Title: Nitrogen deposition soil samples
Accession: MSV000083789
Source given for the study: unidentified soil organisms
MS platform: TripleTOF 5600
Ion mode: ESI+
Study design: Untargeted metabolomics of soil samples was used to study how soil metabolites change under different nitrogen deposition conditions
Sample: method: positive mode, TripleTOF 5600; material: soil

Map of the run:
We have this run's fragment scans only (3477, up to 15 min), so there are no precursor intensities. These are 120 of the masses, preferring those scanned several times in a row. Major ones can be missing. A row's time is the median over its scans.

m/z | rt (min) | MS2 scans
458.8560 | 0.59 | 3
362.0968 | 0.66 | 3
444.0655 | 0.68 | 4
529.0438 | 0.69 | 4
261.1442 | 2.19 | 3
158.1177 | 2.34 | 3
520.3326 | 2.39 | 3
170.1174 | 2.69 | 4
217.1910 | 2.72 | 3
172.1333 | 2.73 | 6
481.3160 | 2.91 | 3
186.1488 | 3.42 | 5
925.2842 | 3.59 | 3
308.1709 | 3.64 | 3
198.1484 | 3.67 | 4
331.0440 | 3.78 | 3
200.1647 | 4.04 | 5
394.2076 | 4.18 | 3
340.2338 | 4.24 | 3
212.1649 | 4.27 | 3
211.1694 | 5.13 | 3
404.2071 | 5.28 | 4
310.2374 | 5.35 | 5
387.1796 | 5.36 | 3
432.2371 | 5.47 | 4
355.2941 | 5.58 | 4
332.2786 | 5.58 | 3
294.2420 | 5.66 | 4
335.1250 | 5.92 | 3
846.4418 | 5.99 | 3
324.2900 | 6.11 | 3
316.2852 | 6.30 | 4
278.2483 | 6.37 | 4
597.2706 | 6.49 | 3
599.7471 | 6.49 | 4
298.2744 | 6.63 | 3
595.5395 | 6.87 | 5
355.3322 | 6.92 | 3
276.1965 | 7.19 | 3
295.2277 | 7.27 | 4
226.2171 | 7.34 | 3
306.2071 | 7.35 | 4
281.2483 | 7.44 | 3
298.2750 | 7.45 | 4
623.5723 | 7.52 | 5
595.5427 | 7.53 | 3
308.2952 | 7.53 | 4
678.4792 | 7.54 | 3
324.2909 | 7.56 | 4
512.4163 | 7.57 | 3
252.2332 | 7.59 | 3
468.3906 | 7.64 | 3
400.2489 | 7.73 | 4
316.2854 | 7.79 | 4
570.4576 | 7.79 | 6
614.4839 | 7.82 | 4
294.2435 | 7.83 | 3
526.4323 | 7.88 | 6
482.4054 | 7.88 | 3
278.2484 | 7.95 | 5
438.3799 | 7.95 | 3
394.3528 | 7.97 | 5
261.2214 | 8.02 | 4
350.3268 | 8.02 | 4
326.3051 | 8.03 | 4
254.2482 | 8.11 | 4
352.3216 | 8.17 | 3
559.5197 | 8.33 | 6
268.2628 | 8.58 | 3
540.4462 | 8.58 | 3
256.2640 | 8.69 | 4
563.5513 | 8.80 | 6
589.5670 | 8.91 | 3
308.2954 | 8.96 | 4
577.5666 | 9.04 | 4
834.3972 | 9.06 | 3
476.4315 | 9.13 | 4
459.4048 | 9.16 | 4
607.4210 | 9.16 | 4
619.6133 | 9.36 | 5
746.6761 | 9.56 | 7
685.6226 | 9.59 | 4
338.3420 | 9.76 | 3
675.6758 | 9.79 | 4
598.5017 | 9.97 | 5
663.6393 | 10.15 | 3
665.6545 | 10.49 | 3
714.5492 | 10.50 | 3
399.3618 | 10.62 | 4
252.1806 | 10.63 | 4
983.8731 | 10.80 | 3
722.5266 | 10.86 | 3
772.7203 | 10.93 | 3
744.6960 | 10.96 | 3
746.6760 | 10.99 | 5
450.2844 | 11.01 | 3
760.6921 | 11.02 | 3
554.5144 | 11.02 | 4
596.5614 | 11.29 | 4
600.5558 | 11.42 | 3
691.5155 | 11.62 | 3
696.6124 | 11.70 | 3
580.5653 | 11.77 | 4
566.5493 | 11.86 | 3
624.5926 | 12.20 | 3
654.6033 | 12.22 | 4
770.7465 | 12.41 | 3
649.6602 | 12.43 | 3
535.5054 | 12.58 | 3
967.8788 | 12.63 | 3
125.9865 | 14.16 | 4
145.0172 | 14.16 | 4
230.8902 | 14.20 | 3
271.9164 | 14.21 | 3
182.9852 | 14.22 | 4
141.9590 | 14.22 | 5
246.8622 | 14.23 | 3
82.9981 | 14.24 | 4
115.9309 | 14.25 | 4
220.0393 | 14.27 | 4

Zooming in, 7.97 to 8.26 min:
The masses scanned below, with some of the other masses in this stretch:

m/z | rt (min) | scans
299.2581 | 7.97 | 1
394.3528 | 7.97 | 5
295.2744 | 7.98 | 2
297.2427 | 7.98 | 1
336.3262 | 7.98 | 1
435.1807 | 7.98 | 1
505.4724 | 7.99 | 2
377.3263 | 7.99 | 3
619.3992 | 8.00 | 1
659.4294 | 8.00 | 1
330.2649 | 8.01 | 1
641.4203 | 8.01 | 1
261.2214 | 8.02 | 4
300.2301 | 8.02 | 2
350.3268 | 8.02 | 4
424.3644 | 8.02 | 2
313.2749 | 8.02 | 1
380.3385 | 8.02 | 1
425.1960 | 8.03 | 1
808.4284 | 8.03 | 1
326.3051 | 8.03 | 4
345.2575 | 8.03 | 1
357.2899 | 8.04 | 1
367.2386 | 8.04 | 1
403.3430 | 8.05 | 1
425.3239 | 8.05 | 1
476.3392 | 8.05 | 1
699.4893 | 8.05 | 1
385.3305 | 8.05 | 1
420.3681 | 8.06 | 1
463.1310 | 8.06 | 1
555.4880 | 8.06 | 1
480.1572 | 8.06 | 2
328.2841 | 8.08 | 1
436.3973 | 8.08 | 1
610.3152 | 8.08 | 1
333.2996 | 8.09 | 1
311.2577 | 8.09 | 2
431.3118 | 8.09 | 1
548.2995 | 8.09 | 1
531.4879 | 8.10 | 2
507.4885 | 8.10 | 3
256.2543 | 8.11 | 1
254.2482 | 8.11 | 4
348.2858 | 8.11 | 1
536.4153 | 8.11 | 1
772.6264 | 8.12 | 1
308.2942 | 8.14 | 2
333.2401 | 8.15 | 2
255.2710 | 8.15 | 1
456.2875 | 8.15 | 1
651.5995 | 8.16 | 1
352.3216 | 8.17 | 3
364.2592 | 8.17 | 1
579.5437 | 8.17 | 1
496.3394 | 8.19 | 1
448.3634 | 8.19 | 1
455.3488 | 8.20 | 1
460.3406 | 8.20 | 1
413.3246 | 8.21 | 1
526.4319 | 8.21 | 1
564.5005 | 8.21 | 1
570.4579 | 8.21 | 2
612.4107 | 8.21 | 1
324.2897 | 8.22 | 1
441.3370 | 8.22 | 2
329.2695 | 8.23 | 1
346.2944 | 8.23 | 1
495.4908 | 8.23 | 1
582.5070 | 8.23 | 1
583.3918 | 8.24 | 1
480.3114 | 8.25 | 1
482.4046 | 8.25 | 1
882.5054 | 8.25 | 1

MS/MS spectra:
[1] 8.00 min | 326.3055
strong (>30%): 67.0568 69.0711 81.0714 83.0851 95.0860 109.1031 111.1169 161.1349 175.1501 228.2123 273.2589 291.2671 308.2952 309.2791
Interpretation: Ion formula C20H40NO2+; adduct and structure open.
Peak assignments: 69.0711: C5H9+; 81.0714: C6H9+; 83.0851: C6H11+; 95.0860: C7H11+; 111.1169: C8H15+; 273.2589: C20H33+ (2 H2O + NH3 lost); 291.2671: C20H35O+ (H2O + NH3 lost); 308.2952: C20H38NO+ (H2O lost); 309.2791: C20H37O2+ (NH3 lost)

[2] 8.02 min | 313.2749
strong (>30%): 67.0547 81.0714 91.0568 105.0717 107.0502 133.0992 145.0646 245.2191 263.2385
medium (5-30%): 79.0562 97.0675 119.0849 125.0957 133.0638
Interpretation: Tentative composition C19H37O3+.
Peak assignments: 67.0547: C5H7+; 81.0714: C6H9+; 107.0502: C7H7O+; 119.0849: C9H11+; 125.0957: C8H13O+ (C11H24O2 lost); 263.2385: C18H31O+

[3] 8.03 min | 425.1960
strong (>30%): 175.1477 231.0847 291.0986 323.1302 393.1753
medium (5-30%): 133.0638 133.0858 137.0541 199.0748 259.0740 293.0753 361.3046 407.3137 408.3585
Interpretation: Tentative composition C25H29O6+.

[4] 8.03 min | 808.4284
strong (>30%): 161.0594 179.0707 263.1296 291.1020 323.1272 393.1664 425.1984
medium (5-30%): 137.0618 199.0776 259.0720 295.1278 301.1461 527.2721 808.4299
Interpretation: Tentative composition C45H62NO12+.
Peak assignments: 161.0594: C10H9O2+; 179.0707: C10H11O3+; 263.1296: C15H19O4+; 291.1020: C19H15O3+; 323.1272: C20H19O4+; 808.4299: precursor

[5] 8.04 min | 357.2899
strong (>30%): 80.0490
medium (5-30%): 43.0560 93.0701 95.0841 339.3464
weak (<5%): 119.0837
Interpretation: Formula candidates: C23H37N2O+, score 0.78. Top candidate: [M+H]+ of C23H36N2O. Under C23H37N2O+: assigned ions: 95.0841 C7H11+, 93.0701 C7H9+, 80.0490 C5H6N+.

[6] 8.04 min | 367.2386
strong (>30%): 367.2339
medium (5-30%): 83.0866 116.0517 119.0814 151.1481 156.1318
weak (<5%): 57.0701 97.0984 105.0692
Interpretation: Low-mass fragments fit 83.0866 C6H11+, 57.0701 C4H9+.

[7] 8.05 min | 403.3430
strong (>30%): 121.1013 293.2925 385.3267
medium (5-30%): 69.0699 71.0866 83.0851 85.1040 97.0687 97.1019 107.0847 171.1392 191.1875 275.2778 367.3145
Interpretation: Ion formula C23H47O5+; adduct and structure open. A better scan would help confirm this.

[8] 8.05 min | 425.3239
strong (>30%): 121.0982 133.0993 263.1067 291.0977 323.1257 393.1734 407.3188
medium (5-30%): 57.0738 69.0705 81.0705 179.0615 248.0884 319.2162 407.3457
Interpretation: Low-mass fragments fit 81.0705 C6H9+, 69.0705 C5H9+.

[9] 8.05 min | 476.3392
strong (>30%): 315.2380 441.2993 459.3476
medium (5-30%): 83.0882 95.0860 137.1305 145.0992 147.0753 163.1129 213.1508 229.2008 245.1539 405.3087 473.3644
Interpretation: Tentative composition C23H51KNO6+. Another ion of the same compound would help confirm this.

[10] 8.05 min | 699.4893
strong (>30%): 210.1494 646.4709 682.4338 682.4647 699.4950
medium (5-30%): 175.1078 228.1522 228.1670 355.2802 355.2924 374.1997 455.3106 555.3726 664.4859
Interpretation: [M+NH4]+ of C36H63N3O9; probably Enniatin A, CCC(C)C1C(=O)OC(C(C)C)C(=O)N(C)C(C(C)CC)C(=O)OC(C(C)C)C(=O)N(C)C(C(C)CC)C(=O)OC(C(C)C)C(=O)N1C or a near isomer. Likely class: Peptidomimetics.
Peak assignments: 175.1078: C7H15N2O3+; 210.1494: C12H20NO2+; 355.2924: C20H39N2O3+; 646.4709: C33H64N3O9+ (C3H3N lost); 682.4647: C36H64N3O9+ (NH3 lost); 699.4950: precursor
Ranked candidates for C36H63N3O9 [M+NH4]+: Enniatin A, CCC(C)C1C(=O)OC(C(C)C)C(=O)N(C)C(C(C)CC)C(=O)OC(C(C)C)C(=O)N(C)C(C(C)CC)C(=O)OC(C(C)C)C(=O)N1C: 0.31; CC(C)CC1OC(=O)C(C(C)C)N(C)C(=O)C(CC(C)C)OC(=O)C(C(C)C)N(C)C(=O)C(CC(C)C)OC(=O)C(C(C)C)N(C)C1=O: 0.07; CCC(C)C1OC(=O)C(C(C)C)N(C)C(=O)C(C(C)CC)OC(=O)C(C(C)C)N(C)C(=O)C(C(C)CC)OC(=O)C(C(C)C)N(C)C1=O: 0.06; Enniatin A2, CCC(C)C1C(=O)OC(C(C)C)C(=O)N(C)C(C(C)CC)C(=O)OC(C(C)C)C(=O)N(C)C(CC(C)C)C(=O)OC(C(C)C)C(=O)N1C: 0.05; Enniatin C, CC(C)CC1C(=O)OC(C(C)C)C(=O)N(C)C(CC(C)C)C(=O)OC(C(C)C)C(=O)N(C)C(CC(C)C)C(=O)OC(C(C)C)C(=O)N1C: 0.04; none of these: 0.47

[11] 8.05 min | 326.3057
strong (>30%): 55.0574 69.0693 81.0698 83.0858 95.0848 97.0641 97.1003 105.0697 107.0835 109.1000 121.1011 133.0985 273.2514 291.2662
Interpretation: Ion formula C20H40NO2+; adduct and structure open.
Peak assignments: 69.0693: C5H9+; 81.0698: C6H9+; 83.0858: C6H11+; 95.0848: C7H11+; 97.0641: C6H9O+; 97.1003: C7H13+; 105.0697: C8H9+; 109.1000: C8H13+; 121.1011: C9H13+; 291.2662: C20H35O+ (H2O + NH3 lost)

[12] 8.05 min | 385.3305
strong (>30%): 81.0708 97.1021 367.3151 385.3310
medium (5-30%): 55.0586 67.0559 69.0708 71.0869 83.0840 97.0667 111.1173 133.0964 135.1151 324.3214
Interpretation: Tentative composition C23H45O4+.

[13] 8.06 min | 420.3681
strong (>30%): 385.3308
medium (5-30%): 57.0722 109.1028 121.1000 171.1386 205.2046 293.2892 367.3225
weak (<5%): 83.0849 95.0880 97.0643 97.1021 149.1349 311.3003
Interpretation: A weak lead: MG 20:0;O, C23H46O5, [M+NH4]+.
Peak assignments: 83.0849: C6H11+; 97.0643: C6H9O+; 97.1021: C7H13+; 109.1028: C8H13+; 121.1000: C9H13+; 171.1386: C10H19O2+; 367.3225: C23H43O3+ (2 H2O + NH3 lost); 385.3308: C23H45O4+ (H2O + NH3 lost)

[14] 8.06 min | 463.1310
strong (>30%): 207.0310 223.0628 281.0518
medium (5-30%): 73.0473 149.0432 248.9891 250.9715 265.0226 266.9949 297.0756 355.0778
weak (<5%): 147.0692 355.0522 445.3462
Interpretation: Likely siloxane background ion.

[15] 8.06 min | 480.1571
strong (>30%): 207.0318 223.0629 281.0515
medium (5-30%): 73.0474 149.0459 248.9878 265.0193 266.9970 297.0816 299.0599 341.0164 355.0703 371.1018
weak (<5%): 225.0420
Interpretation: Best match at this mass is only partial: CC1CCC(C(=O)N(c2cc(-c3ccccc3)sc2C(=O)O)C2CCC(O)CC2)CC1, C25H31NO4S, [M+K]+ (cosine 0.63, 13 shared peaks).

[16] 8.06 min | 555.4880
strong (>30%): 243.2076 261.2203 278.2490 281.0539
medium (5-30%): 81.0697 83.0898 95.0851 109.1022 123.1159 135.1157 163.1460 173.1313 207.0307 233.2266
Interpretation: Tentative composition C36H63N2O2+. A better scan would help confirm this.
Peak assignments: 81.0697: C6H9+; 95.0851: C7H11+; 109.1022: C8H13+; 123.1159: C9H15+; 135.1157: C10H15+; 173.1313: C13H17+; 233.2266: C17H29+; 243.2076: C13H27N2O2+; 261.2203: C18H29O+; 278.2490: C18H32NO+

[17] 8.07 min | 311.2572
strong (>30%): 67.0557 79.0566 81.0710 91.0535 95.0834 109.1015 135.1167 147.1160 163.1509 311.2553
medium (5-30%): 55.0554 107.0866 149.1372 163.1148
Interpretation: Ion formula C19H35O3+; adduct and structure open.
Peak assignments: 55.0554: C4H7+; 67.0557: C5H7+; 81.0710: C6H9+; 91.0535: C7H7+; 107.0866: C8H11+; 109.1015: C8H13+; 135.1167: C10H15+ (C9H20O3 lost); 147.1160: C11H15+; 311.2553: precursor
Ranked candidates for C19H34O3 [M+H]+: S-Methoprene, COC(C)(C)CCCC(C)CC=CC(C)=CC(=O)OC(C)C: 0.07; none of these: 0.93

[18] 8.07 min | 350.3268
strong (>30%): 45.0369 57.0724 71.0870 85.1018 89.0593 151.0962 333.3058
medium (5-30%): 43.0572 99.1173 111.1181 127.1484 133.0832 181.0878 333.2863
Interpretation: [M+NH4]+ of C19H40O4; a weak lead is 2-[2-(2-tridecoxyethoxy)ethoxy]ethanol, CCCCCCCCCCCCCOCCOCCOCCO or something close to it.
Peak assignments: 71.0870: C5H11+; 85.1018: C6H13+; 99.1173: C7H15+; 111.1181: C8H15+; 127.1484: C9H19+; 151.0962: C6H15O4+ (C13H29N lost)

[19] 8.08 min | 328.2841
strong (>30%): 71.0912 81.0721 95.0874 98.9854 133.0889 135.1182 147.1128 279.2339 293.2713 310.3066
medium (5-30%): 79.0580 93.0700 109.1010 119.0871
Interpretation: Tentative composition C19H38NO3+.
Peak assignments: 93.0700: C7H9+; 109.1010: C8H13+; 119.0871: C9H11+; 135.1182: C10H15+; 279.2339: C18H31O2+

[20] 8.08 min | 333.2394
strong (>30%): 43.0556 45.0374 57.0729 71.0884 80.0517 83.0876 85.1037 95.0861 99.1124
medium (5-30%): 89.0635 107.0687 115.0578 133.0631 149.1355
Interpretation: Low-mass fragments fit 95.0861 C7H11+, 43.0556 C3H7+.

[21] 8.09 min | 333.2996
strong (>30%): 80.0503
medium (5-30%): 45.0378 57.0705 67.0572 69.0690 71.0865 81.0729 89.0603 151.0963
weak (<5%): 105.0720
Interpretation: Elutes with scan 18, and the two masses fit one molecule, C19H40O4, as [M+NH4]+ there and [M+H]+ here. That would make the ion C19H41O4+.

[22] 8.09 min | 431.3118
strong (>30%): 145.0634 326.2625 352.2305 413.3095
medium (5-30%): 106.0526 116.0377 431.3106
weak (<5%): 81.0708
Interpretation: Ion formula C22H43N2O6+; adduct and structure open. A better scan would help confirm this.

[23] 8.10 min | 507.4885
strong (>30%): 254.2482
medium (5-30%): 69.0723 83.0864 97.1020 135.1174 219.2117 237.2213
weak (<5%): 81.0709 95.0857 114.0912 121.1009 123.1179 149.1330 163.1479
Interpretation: Ion formula C32H63N2O2+; adduct and structure open.
Peak assignments: 83.0864: C6H11+; 97.1020: C7H13+; 121.1009: C9H13+; 135.1174: C10H15+; 149.1330: C11H17+; 163.1479: C12H19+; 219.2117: C16H27+; 237.2213: C16H29O+; 254.2482: C16H32NO+

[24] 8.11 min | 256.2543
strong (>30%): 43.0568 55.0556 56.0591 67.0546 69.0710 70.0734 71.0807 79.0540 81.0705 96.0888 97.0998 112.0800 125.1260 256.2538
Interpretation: Tentative composition C16H32NO+. What was isolated is the M+2 isotope of that ion.

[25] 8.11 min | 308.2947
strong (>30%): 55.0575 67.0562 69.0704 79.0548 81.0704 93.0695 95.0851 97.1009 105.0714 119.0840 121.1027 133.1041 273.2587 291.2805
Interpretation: Likely formula C20H37NO ([M+H]+, ion C20H38NO+).
Peak assignments: 69.0704: C5H9+; 79.0548: C6H7+; 81.0704: C6H9+; 93.0695: C7H9+; 95.0851: C7H11+; 97.1009: C7H13+; 105.0714: C8H9+; 121.1027: C9H13+ (C11H25NO lost); 273.2587: C20H33+ (H2O + NH3 lost)

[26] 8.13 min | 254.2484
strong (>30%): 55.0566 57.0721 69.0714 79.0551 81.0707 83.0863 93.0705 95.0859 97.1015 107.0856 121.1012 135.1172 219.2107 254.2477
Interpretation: Ion formula C16H32NO+; adduct and structure open.
Peak assignments: 69.0714: C5H9+ (C11H23NO lost); 79.0551: C6H7+; 81.0707: C6H9+ (C10H23NO lost); 83.0863: C6H11+ (C10H21NO lost); 93.0705: C7H9+; 95.0859: C7H11+ (C9H21NO lost); 97.1015: C7H13+ (C9H19NO lost); 107.0856: C8H11+; 121.1012: C9H13+; 135.1172: C10H15+; 219.2107: C16H27+ (H2O + NH3 lost); 254.2477: precursor

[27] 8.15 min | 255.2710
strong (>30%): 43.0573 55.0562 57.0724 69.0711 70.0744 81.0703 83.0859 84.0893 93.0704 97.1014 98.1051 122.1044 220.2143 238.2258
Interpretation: Low-mass fragments fit 83.0859 C6H11+, 69.0711 C5H9+.

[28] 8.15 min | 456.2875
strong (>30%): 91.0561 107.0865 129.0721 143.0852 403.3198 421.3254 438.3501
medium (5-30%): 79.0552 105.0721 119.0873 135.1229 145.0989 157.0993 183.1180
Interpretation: Low-mass fragments fit 107.0865 C8H11+, 79.0552 C6H7+.

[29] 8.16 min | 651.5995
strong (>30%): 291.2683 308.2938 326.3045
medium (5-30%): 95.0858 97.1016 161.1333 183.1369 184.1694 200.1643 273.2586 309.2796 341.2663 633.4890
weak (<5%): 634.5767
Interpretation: Tentative composition C40H79N2O4+.
Peak assignments: 95.0858: C7H11+; 97.1016: C7H13+; 161.1333: C12H17+; 183.1369: C11H19O2+; 184.1694: C11H22NO+; 200.1643: C11H22NO2+; 273.2586: C20H33+; 291.2683: C20H35O+; 308.2938: C20H38NO+; 309.2796: C20H37O2+; 326.3045: C20H40NO2+; 341.2663: C20H37O4+; 634.5767: C40H76NO4+ (NH3 lost)

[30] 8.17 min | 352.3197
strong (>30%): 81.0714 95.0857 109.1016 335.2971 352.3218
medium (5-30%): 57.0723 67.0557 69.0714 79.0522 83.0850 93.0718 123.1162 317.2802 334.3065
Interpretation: Likely formula C22H38O2 ([M+NH4]+, ion C22H42NO2+). Likely class: Fatty Acyls.
Peak assignments: 67.0557: C5H7+; 69.0714: C5H9+; 81.0714: C6H9+; 83.0850: C6H11+; 95.0857: C7H11+; 109.1016: C8H13+; 123.1162: C9H15+; 335.2971: C22H39O2+ (NH3 lost); 352.3218: precursor

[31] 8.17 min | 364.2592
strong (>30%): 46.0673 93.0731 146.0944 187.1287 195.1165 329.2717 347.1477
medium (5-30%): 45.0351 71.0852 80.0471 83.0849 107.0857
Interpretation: Low-mass fragments fit 107.0857 C8H11+, 83.0849 C6H11+, 71.0852 C5H11+, 45.0351 C2H5O+.

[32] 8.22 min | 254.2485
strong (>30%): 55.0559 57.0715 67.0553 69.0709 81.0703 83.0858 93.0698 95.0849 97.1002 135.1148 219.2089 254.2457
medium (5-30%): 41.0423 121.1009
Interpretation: A weak lead: FA 16:1 amide, C16H31NO, [M+H]+.
Peak assignments: 57.0715: C4H9+ (C12H23NO lost); 67.0553: C5H7+ (C11H25NO lost); 69.0709: C5H9+ (C11H23NO lost); 81.0703: C6H9+ (C10H23NO lost); 83.0858: C6H11+ (C10H21NO lost); 93.0698: C7H9+; 95.0849: C7H11+ (C9H21NO lost); 97.1002: C7H13+ (C9H19NO lost); 121.1009: C9H13+; 219.2089: C16H27+ (H2O + NH3 lost); 254.2457: precursor

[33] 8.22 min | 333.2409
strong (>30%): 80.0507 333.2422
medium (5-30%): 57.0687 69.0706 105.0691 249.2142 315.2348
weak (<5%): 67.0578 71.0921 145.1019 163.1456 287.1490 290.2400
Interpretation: Ion formula C19H34NaO3+; adduct and structure open. Another ion of the same compound would help confirm this.

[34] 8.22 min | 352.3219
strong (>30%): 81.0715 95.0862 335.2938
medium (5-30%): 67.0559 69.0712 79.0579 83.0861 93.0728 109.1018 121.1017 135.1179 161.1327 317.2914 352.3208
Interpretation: Ion formula C22H42NO2+; adduct and structure open.
Peak assignments: 69.0712: C5H9+; 81.0715: C6H9+; 83.0861: C6H11+; 95.0862: C7H11+; 109.1018: C8H13+; 121.1017: C9H13+; 135.1179: C10H15+; 161.1327: C12H17+; 335.2938: C22H39O2+ (NH3 lost); 352.3208: precursor

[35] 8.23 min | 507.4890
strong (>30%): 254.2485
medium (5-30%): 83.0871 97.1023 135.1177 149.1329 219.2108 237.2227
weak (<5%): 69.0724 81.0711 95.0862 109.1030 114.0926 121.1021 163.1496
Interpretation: Comes out with scan 32, and the two masses fit one molecule, C16H31NO, as [M+H]+ there and [2M+H]+ here. So this ion is probably C32H63N2O2+.
Peak assignments: 83.0871: C6H11+; 97.1023: C7H13+; 135.1177: C10H15+; 149.1329: C11H17+; 219.2108: C16H27+; 237.2227: C16H29O+; 254.2485: C16H32NO+

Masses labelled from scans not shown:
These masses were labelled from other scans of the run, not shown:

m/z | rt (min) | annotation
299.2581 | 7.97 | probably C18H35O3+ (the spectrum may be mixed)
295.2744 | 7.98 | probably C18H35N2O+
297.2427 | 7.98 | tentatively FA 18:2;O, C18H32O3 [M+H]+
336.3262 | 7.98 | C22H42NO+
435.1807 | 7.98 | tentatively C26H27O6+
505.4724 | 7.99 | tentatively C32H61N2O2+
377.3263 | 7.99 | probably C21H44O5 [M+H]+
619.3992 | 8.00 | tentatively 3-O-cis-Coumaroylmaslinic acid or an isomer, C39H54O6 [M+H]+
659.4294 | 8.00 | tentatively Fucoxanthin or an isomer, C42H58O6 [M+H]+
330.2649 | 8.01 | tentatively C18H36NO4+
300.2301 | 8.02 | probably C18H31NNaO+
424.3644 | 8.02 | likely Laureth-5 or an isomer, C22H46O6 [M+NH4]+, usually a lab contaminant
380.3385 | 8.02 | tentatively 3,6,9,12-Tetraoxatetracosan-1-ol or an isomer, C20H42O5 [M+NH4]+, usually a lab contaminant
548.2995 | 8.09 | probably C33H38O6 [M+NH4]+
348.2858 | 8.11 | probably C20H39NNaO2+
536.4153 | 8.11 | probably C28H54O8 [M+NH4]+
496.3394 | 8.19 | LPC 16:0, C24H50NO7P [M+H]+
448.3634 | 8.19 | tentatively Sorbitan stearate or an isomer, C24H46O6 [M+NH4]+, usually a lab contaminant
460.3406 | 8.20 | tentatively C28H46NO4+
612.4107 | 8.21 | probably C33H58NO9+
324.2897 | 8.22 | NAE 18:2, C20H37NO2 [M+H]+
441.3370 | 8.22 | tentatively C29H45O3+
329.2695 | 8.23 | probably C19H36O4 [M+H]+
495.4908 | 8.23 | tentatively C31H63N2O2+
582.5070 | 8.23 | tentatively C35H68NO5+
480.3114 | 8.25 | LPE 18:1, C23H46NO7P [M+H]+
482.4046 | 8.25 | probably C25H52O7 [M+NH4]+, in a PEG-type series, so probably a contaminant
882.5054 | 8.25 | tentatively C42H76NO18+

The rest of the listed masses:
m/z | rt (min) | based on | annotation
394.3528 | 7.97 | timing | probably [M+NH4]+ of the molecule that gives 377.3263 (C21H44O5)
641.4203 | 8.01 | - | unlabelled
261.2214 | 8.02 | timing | probably [M+H-2H2O]+ of the molecule that gives 297.2427 (tentatively FA 18:2;O)
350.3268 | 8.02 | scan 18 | tentatively 2-[2-(2-tridecoxyethoxy)ethoxy]ethanol or an isomer, C19H40O4 [M+NH4]+, usually a lab contaminant
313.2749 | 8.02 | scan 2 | tentatively C19H37O3+
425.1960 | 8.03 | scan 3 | tentatively C25H29O6+
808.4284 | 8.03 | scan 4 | tentatively C45H62NO12+
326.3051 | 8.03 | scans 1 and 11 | C20H40NO2+
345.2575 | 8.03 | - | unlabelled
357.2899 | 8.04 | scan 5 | unlabelled
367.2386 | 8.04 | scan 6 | unlabelled
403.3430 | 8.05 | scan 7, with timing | probably [M+H]+ of the molecule that gives 420.3681 (tentatively MG 20:0;O)
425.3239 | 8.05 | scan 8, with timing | probably [M+Na]+ of the molecule that gives 420.3681 (tentatively MG 20:0;O)
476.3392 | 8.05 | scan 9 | tentatively C23H51KNO6+
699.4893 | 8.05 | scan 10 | likely Enniatin A or an isomer, C36H63N3O9 [M+NH4]+
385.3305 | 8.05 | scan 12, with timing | probably [M+H-H2O]+ of the molecule that gives 420.3681 (tentatively MG 20:0;O)
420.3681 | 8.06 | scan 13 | tentatively MG 20:0;O, C23H46O5 [M+NH4]+
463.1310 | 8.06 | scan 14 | probably a siloxane background ion
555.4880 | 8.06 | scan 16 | tentatively C36H63N2O2+
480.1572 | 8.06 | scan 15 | unlabelled
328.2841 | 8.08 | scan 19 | tentatively C19H38NO3+
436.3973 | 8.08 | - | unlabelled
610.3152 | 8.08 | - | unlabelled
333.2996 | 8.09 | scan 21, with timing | probably [M+H]+ of the molecule that gives 350.3268 (tentatively 2-[2-(2-tridecoxyethoxy)ethoxy]ethanol or an isomer), usually a lab contaminant
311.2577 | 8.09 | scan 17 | C19H35O3+
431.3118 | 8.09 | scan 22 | probably C22H43N2O6+
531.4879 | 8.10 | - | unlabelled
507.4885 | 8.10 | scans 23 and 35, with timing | probably [2M+H]+ of the molecule that gives 254.2482 (tentatively FA 16:1 amide), usually a lab contaminant
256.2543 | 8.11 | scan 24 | perhaps an isotope peak of C16H32NO+
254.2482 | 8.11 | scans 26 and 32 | tentatively FA 16:1 amide, C16H31NO [M+H]+, usually a lab contaminant
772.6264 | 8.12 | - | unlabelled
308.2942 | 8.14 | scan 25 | probably C20H37NO [M+H]+
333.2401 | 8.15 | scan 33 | probably C19H34NaO3+
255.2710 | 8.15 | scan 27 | unlabelled
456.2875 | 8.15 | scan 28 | unlabelled
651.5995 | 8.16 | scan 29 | tentatively C40H79N2O4+
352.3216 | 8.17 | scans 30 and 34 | probably C22H38O2 [M+NH4]+
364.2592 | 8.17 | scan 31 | unlabelled
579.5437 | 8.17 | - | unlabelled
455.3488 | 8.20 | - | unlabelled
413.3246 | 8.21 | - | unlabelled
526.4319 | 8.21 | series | likely a PEG-type polymer or detergent, in a series with steps of C2H4O
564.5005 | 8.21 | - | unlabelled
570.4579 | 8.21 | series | likely a PEG-type polymer or detergent, in a series with steps of C2H4O
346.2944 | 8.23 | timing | probably [M+NH4]+ of the molecule that gives 329.2695 (C19H36O4)
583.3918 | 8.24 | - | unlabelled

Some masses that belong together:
- At 7.98 min, 2 masses probably come from one molecule, tentatively FA 18:2;O (C18H32O3): 297.2427 [M+H]+ and 261.2214 [M+H-2H2O]+.
- At 7.99 min, 2 masses probably come from one molecule, C21H44O5: 377.3263 [M+H]+ and 394.3528 [M+NH4]+.
- At 8.02 min, 2 masses probably come from one molecule, tentatively 2-[2-(2-tridecoxyethoxy)ethoxy]ethanol or an isomer (C19H40O4), usually a lab contaminant: 350.3268 [M+NH4]+ and 333.2996 [M+H]+.
- At 8.06 min, 4 masses probably come from one molecule, tentatively MG 20:0;O (C23H46O5): 420.3681 [M+NH4]+, 403.3430 [M+H]+, 425.3239 [M+Na]+ and 385.3305 [M+H-H2O]+.
- At 8.11 min, 2 masses probably come from one molecule, tentatively FA 16:1 amide (C16H31NO), usually a lab contaminant: 254.2482 [M+H]+ and 507.4885 [2M+H]+.
- At 8.23 min, 2 masses probably come from one molecule, C19H36O4: 329.2695 [M+H]+ and 346.2944 [M+NH4]+.